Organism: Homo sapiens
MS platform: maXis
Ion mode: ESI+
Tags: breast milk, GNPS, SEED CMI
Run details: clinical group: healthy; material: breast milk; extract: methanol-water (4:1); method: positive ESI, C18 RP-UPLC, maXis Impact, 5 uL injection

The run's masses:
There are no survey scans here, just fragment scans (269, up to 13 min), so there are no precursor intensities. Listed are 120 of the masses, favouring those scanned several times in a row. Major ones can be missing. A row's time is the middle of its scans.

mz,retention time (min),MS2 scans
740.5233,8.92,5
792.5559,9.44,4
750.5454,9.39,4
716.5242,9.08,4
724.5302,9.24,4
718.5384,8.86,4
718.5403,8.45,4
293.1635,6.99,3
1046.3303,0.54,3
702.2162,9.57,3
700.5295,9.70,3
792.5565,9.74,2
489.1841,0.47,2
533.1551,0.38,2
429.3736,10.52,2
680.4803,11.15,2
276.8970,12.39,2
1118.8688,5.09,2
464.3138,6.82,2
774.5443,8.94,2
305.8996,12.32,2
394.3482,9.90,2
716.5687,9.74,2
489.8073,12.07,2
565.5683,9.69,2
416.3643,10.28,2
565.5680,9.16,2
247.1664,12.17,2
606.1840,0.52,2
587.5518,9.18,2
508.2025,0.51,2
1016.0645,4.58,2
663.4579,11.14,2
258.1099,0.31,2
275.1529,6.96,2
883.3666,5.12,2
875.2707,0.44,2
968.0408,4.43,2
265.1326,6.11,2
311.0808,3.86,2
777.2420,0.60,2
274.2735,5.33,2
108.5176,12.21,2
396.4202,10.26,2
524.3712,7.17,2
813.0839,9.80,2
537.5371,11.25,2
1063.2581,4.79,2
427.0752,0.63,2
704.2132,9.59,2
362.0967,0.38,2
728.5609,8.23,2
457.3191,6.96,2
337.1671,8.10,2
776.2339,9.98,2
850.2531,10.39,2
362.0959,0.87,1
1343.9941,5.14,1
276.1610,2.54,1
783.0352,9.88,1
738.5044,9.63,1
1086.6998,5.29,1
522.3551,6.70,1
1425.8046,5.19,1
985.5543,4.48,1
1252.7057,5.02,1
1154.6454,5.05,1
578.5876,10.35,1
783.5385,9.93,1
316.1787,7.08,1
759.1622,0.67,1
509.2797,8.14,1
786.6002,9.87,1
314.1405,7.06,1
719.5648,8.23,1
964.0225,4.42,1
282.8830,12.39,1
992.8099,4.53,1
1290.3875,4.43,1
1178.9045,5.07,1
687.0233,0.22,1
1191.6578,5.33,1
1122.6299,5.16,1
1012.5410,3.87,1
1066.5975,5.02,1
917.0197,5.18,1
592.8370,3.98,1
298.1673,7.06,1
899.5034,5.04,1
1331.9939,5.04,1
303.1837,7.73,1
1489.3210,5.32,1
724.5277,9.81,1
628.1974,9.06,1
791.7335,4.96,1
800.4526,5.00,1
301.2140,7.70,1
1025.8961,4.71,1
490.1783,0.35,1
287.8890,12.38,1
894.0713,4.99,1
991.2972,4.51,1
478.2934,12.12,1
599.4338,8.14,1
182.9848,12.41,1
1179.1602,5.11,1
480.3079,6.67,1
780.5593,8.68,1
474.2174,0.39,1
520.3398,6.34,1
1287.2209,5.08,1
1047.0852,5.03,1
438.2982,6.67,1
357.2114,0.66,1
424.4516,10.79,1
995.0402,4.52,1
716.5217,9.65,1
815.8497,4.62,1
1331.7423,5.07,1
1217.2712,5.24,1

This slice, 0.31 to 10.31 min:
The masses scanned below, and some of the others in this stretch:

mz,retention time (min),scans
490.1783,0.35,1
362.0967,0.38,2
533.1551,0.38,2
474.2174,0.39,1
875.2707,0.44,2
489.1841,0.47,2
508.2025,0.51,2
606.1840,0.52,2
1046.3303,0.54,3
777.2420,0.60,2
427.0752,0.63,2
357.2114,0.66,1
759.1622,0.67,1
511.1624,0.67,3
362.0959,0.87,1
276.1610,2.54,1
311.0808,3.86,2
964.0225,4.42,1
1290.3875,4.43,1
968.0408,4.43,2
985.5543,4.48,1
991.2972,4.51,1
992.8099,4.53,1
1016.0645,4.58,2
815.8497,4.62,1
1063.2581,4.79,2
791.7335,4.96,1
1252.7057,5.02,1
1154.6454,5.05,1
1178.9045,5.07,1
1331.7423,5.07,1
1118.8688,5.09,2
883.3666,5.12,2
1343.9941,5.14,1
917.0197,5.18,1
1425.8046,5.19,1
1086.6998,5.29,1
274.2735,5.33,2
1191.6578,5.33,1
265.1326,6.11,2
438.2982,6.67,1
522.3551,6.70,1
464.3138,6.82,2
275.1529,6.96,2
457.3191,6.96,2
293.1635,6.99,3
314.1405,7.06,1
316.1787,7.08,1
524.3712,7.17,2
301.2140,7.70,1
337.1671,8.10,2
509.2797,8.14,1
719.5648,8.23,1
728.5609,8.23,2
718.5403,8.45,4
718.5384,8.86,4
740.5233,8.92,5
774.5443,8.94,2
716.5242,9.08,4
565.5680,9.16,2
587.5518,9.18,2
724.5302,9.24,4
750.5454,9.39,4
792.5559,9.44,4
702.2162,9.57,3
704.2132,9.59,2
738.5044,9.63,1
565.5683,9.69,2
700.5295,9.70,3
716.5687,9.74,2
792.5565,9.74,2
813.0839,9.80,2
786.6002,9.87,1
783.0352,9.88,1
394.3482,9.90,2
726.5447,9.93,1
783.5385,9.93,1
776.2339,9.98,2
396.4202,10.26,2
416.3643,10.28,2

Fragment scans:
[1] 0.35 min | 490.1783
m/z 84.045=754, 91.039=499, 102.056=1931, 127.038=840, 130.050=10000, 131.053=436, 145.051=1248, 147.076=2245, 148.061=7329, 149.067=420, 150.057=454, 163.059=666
Probably not a sample metabolite as such: magnesium adduct ion, MgC17H30N4O11+. Confidence 0.56.

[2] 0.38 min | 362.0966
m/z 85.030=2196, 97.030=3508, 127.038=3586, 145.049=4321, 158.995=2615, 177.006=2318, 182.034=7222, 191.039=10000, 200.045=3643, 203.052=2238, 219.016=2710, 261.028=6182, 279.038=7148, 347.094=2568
Mass differences fit C6H10O5 to 200.045, C6H12O6 to 182.034. No formula scored well. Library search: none.

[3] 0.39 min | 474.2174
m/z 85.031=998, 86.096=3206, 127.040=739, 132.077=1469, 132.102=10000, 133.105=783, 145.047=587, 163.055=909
Fragments with one fitting formula: 127.040 C6H7O3+, 86.096 C5H12N+. No formula scored well. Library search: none.

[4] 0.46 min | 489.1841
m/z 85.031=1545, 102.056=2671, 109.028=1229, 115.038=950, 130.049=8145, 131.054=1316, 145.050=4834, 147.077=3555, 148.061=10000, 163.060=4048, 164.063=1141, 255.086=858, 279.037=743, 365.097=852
Fragments with one fitting formula: 130.049 C5H8NO3+, 102.056 C4H8NO2+. No formula scored well. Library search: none.

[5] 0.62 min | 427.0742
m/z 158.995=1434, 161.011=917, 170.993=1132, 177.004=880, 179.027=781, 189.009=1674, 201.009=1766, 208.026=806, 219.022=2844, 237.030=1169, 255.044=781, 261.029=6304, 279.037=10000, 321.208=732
Ranked ion formulas (unconfirmed): C16H19N4O6S2+, score 0.21. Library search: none.

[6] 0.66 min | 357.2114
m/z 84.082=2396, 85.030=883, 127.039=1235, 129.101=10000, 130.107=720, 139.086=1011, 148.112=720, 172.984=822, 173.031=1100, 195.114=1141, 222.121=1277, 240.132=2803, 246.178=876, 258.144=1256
Ion formula probably C16H29N4O5+. A better scan would help confirm this.

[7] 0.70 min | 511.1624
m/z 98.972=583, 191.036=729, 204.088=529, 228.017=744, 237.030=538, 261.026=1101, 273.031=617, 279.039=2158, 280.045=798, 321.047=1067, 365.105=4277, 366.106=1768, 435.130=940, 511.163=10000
Composition C18H32NaO15+; not identified further. A better scan would help confirm this.

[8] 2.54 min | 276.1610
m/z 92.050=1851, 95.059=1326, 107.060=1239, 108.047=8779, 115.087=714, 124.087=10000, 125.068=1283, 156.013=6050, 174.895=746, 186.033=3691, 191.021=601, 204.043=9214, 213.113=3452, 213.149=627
Fragments with one fitting formula: 115.087 C5H11N2O+, 92.050 C6H6N+. No formula scored well. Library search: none.

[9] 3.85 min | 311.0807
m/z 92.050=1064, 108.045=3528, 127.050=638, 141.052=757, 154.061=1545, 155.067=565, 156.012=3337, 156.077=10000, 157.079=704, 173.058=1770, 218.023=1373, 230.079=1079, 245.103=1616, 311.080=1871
Likely Sulfadimethoxine, COc1cc(NS(=O)(=O)c2ccc(N)cc2)nc(OC)n1 (C12H14N4O4S, [M+H]+). Confidence 0.78. Class: Benzene and substituted derivatives.
Annotated peaks: m/z 92.050 C6H6N+ (piece *c1ccc(N)cc1) | m/z 108.045 C6H6NO+ | m/z 127.050 C5H7N2O2+ | m/z 154.061 C6H8N3O2+ (piece *Nc1cc(OC)nc(OC)n1) | m/z 156.012 C6H6NO2S+ (piece *S(=O)(=O)c1ccc(N)cc1) | m/z 156.077 C6H10N3O2+ (piece *Nc1cc(OC)nc(OC)n1) | m/z 173.058 C9H7N3O+• | m/z 218.023 C6H8N3O4S+ (piece *S(=O)(=O)Nc1cc(OC)nc(OC)n1) | m/z 230.079 C11H10N4O2+• | m/z 245.103 C12H13N4O2+ loss of H2O2S | m/z 311.080 C12H15N4O4S+ precursor
Structure candidates for C12H14N4O4S [M+H]+, most likely first: Sulfadimethoxine, COc1cc(NS(=O)(=O)c2ccc(N)cc2)nc(OC)n1 0.78 | sulphamoprine, COc1cc(OC)nc(NS(=O)(=O)c2ccc(N)cc2)n1 0.09 | Sulfadoxine, COc1ncnc(NS(=O)(=O)c2ccc(N)cc2)c1OC 0.05 | not listed 0.08

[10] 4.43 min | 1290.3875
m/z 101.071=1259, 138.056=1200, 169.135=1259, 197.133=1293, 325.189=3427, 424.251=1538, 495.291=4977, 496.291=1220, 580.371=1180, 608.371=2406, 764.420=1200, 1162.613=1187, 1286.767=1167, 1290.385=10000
Fragments with one fitting formula: 138.056 C7H8NO2+, 101.071 C4H9N2O+. No formula scored well. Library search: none.

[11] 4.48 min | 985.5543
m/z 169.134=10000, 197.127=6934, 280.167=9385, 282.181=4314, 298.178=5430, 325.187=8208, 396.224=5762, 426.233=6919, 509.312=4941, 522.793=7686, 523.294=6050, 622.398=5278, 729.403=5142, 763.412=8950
Fragments with one fitting formula: 169.134 C9H17N2O+. No formula scored well. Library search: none.

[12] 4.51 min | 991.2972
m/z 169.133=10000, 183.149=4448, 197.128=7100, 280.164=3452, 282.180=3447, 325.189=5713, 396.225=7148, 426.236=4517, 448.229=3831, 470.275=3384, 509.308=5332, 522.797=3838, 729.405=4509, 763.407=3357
No formula scored well. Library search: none.

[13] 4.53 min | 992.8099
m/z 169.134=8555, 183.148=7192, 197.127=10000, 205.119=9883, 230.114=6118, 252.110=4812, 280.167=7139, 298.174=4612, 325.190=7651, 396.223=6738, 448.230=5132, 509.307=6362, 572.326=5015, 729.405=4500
Fragments with one fitting formula: 169.134 C9H17N2O+. No formula scored well. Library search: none.

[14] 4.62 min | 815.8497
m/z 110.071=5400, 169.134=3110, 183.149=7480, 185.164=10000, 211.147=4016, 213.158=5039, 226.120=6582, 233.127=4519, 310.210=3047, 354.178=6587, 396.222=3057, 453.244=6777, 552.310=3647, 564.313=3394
Fragments with one fitting formula: 169.134 C9H17N2O+, 110.071 C5H8N3+. No formula scored well. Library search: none.

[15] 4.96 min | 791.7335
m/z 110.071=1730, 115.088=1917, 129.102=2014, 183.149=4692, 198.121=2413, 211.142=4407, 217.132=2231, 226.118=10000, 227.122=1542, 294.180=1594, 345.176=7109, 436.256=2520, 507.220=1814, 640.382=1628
Fragments with one fitting formula: 110.071 C5H8N3+. No formula scored well. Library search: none.

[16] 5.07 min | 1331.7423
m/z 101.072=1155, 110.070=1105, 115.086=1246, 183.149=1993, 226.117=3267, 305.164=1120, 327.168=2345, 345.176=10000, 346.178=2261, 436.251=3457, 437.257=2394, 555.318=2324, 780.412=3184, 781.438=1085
Fragments with one fitting formula: 115.086 C5H11N2O+, 101.072 C4H9N2O+. No formula scored well. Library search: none.

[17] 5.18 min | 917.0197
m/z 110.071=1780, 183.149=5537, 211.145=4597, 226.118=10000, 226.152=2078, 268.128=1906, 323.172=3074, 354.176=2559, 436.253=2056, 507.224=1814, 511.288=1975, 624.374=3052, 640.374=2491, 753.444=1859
Fragments with one fitting formula: 110.071 C5H8N3+. No formula scored well. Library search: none.

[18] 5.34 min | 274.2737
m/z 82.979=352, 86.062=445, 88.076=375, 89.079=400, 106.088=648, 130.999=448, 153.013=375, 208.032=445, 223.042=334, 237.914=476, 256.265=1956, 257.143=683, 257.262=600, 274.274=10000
Composition C16H36NO2+; not identified further.

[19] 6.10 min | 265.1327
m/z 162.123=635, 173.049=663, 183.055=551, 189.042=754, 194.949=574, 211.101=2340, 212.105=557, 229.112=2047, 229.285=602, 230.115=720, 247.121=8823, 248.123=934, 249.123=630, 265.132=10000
Mass differences fit H2O to 247.121, 2 H2O to 229.112, 3 H2O to 211.101. No formula scored well. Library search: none.

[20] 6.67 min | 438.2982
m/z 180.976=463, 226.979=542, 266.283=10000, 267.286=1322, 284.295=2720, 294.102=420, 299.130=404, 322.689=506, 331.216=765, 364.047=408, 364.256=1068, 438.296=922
Tentatively the lipid LPE O-16:1 (C21H44NO6P, [M+H]+). A better scan would help confirm this. Confidence 0.61.
Annotated peaks: m/z 266.283 C18H36N+ | m/z 284.295 C18H38NO+ | m/z 438.296 C21H45NO6P+ precursor

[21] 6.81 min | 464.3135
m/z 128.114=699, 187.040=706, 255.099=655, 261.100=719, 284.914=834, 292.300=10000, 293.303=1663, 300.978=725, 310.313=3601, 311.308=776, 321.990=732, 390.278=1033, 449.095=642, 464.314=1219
Probably LPE O-18:2, C23H46NO6P, as [M+H]+. Confidence 0.76.
Annotated peaks: m/z 255.099 C9H20O6P+ | m/z 292.300 C20H38N+ | m/z 390.278 C20H41NO4P+ loss of C3H6O2 | m/z 464.314 C23H47NO6P+ precursor

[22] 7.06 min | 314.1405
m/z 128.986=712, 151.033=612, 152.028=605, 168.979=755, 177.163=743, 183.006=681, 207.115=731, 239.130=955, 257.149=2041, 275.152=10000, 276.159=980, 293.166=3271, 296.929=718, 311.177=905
Ion formula probably C18H20NO4+. A better scan would help confirm this. Much of the strong signal is not assigned to this ion.

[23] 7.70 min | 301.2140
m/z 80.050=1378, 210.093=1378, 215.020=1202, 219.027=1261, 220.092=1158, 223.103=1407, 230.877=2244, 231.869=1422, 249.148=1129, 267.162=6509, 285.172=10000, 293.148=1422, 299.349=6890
Ion formula probably C18H30NaO2+. A better scan would help confirm this. Much of the strong signal is not assigned to this ion.

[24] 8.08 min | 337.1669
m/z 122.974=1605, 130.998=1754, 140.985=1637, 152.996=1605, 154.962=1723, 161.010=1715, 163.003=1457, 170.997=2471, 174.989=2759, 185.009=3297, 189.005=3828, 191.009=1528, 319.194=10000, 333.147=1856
Reads as metal adduct ion. A better scan would help confirm this. Confidence 0.68.

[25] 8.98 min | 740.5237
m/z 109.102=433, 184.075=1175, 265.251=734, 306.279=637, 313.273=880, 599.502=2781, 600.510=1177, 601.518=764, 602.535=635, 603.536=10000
Ion formula probably C41H75NO8P+. Confidence 0.84. Class: Glycerophospholipids.
Annotated peaks: m/z 109.102 C8H13+ | m/z 184.075 C12H10NO+ | m/z 306.279 C20H36NO+ | m/z 313.273 C19H37O3+ | m/z 599.502 C39H67O4+ | m/z 600.510 C35H71NO4P+ | m/z 601.518 C39H69O4+ | m/z 603.536 C39H71O4+

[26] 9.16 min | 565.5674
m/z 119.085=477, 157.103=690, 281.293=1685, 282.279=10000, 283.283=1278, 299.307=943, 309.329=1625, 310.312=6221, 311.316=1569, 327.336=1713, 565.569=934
Likely N-[2-(hexadecanoylamino)ethyl]octadecanamide, CCCCCCCCCCCCCCCCCC(=O)NCCNC(=O)CCCCCCCCCCCCCCC or a close isomer (C36H72N2O2, [M+H]+). Confidence 0.74. Class: Fatty Acyls. A better scan would help confirm this.
Annotated peaks: m/z 119.085 C9H11+ | m/z 282.279 C18H36NO+ | m/z 299.307 C18H39N2O+ | m/z 310.312 C20H40NO+ | m/z 327.336 C20H43N2O+ | m/z 565.569 C36H73N2O2+ precursor

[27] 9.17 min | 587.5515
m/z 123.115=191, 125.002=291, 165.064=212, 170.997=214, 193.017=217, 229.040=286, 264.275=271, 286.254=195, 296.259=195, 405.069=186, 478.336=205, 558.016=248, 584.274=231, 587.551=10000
Elutes with scan 26, and together they fit one molecule, C36H72N2O2, as [M+H]+ there and [M+Na]+ here. The ion is then C36H72N2NaO2+.

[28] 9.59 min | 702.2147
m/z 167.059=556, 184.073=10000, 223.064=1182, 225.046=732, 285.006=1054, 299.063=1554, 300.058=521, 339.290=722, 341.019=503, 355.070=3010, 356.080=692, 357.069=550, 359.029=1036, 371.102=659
Reads as siloxane background ion. Confidence 0.95.

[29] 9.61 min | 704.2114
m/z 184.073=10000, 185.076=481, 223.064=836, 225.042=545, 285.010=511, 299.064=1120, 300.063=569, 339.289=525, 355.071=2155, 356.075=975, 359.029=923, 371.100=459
Reads as siloxane background ion. Confidence 0.95.

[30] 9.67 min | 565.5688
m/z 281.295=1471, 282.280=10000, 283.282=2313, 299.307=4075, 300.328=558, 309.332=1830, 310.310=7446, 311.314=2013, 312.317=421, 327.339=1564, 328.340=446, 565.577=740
Likely N-[2-(hexadecanoylamino)ethyl]octadecanamide, CCCCCCCCCCCCCCCCCC(=O)NCCNC(=O)CCCCCCCCCCCCCCC or a close isomer (C36H72N2O2, [M+H]+). Confidence 0.73. Class: Fatty Acyls.
Annotated peaks: m/z 281.295 C18H37N2+ | m/z 282.280 C18H36NO+ | m/z 299.307 C18H39N2O+ | m/z 300.328 C19H42NO+ | m/z 310.310 C20H40NO+

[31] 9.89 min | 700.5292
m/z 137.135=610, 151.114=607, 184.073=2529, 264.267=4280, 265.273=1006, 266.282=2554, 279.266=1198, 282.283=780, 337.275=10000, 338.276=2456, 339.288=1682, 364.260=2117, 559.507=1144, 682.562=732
Composition C39H75NO7P+; not identified further. Confidence 0.97. Class: Glycerophospholipids. A better scan would help confirm this.
Annotated peaks: m/z 184.073 C5H15NO4P+ | m/z 337.275 C21H37O3+ | m/z 364.260 C18H39NO4P+ | m/z 559.507 C37H67O3+

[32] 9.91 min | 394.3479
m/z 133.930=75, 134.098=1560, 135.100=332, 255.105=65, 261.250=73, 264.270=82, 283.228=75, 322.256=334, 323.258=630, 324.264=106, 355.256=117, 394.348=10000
Tentatively DODPA, CC(C)(C)CC(C)(C)c1ccc(Nc2ccc(C(C)(C)CC(C)(C)C)cc2)cc1 (C28H43N, [M+H]+). A better scan would help confirm this. Confidence 0.65.
Annotated peaks: m/z 134.098 C9H12N+ | m/z 264.270 C18H34N+ | m/z 394.348 C28H44N+ precursor
Structure candidates for C28H43N [M+H]+, most likely first: DODPA, CC(C)(C)CC(C)(C)c1ccc(Nc2ccc(C(C)(C)CC(C)(C)C)cc2)cc1 0.65 | CCC(C)CC(C)(C)c1ccc(Nc2ccc(C(C)(C)CC(C)(C)C)cc2)cc1 0.04 | not listed 0.31

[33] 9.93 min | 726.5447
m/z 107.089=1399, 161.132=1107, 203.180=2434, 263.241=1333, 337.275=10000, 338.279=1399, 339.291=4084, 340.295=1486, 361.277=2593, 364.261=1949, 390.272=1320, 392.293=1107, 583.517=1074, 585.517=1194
C41H77NO7P+; most likely C41H76NO7P as [M+H]+. No structure assigned. Confidence 0.97. Class: Glycerophospholipids.
Annotated peaks: m/z 203.180 C15H23+ | m/z 337.275 C21H37O3+ | m/z 339.291 C21H39O3+ | m/z 361.277 C26H35N+• | m/z 364.261 C18H39NO4P+ | m/z 392.293 C20H43NO4P+

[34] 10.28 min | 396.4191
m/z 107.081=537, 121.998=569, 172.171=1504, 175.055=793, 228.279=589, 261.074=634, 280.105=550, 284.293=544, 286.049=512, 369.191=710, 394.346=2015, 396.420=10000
Ion formula probably C26H54NO+. A better scan would help confirm this.

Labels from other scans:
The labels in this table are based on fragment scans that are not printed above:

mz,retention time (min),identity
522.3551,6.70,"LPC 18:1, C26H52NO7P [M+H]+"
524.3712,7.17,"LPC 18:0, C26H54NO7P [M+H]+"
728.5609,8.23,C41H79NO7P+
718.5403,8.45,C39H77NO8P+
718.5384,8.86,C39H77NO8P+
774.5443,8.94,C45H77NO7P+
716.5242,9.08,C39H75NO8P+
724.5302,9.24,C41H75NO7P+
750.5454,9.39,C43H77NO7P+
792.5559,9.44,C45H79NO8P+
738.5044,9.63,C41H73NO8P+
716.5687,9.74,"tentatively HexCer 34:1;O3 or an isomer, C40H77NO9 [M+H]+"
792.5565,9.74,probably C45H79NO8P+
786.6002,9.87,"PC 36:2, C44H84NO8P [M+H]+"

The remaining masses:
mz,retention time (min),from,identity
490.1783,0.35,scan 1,probably a magnesium adduct ion
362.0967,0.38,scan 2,unknown
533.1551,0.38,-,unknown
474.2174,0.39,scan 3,unknown
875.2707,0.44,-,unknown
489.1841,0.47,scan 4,unknown
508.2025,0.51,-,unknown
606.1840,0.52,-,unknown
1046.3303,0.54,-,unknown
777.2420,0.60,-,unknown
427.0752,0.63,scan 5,unknown
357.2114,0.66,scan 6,tentatively C16H29N4O5+
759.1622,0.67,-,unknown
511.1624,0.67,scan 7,probably C18H32NaO15+
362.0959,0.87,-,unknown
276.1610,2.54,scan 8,unknown
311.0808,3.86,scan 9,"likely Sulfadimethoxine, C12H14N4O4S [M+H]+, often an added standard"
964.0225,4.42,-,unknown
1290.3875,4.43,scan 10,unknown
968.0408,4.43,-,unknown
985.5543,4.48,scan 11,unknown
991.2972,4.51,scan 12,unknown
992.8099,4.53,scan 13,unknown
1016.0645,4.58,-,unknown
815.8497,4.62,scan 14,unknown
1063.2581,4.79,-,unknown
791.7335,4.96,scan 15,unknown
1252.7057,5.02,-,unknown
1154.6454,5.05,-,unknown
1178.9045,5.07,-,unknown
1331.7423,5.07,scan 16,unknown
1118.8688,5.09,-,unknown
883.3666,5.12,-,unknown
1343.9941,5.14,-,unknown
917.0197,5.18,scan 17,unknown
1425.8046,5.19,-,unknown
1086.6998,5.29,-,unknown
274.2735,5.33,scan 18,probably C16H36NO2+
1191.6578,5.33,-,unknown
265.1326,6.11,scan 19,unknown
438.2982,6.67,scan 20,"tentatively LPE O-16:1, C21H44NO6P [M+H]+"
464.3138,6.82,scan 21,"likely LPE O-18:2, C23H46NO6P [M+H]+"
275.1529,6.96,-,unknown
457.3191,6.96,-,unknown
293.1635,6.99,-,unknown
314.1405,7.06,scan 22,tentatively C18H20NO4+ (the spectrum may be mixed)
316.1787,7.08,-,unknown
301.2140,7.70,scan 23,tentatively C18H30NaO2+ (the spectrum may be mixed)
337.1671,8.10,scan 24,probably a metal adduct ion
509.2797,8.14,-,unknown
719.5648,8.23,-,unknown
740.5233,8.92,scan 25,tentatively C41H75NO8P+
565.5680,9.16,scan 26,"likely N-[2-(hexadecanoylamino)ethyl]octadecanamide or an isomer, C36H72N2O2 [M+H]+, usually a lab contaminant"
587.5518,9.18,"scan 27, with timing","probably [M+Na]+ of the molecule that gives 565.5680 (likely N-[2-(hexadecanoylamino)ethyl]octadecanamide or an isomer), usually a lab contaminant"
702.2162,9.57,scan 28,probably a siloxane background ion
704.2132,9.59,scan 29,probably a siloxane background ion
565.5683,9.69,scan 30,"likely N-[2-(hexadecanoylamino)ethyl]octadecanamide or an isomer, C36H72N2O2 [M+H]+, usually a lab contaminant"
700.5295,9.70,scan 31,probably C39H75NO7P+
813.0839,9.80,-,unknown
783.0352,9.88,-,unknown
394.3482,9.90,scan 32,"tentatively DODPA, C28H43N [M+H]+, usually a lab contaminant"
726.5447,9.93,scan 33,probably C41H76NO7P [M+H]+
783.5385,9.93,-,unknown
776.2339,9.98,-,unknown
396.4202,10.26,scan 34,tentatively C26H54NO+
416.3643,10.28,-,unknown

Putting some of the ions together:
- At 9.16 min, 2 masses probably come from one molecule, likely N-[2-(hexadecanoylamino)ethyl]octadecanamide or an isomer (C36H72N2O2), usually a lab contaminant: 565.5680 [M+H]+ and 587.5518 [M+Na]+.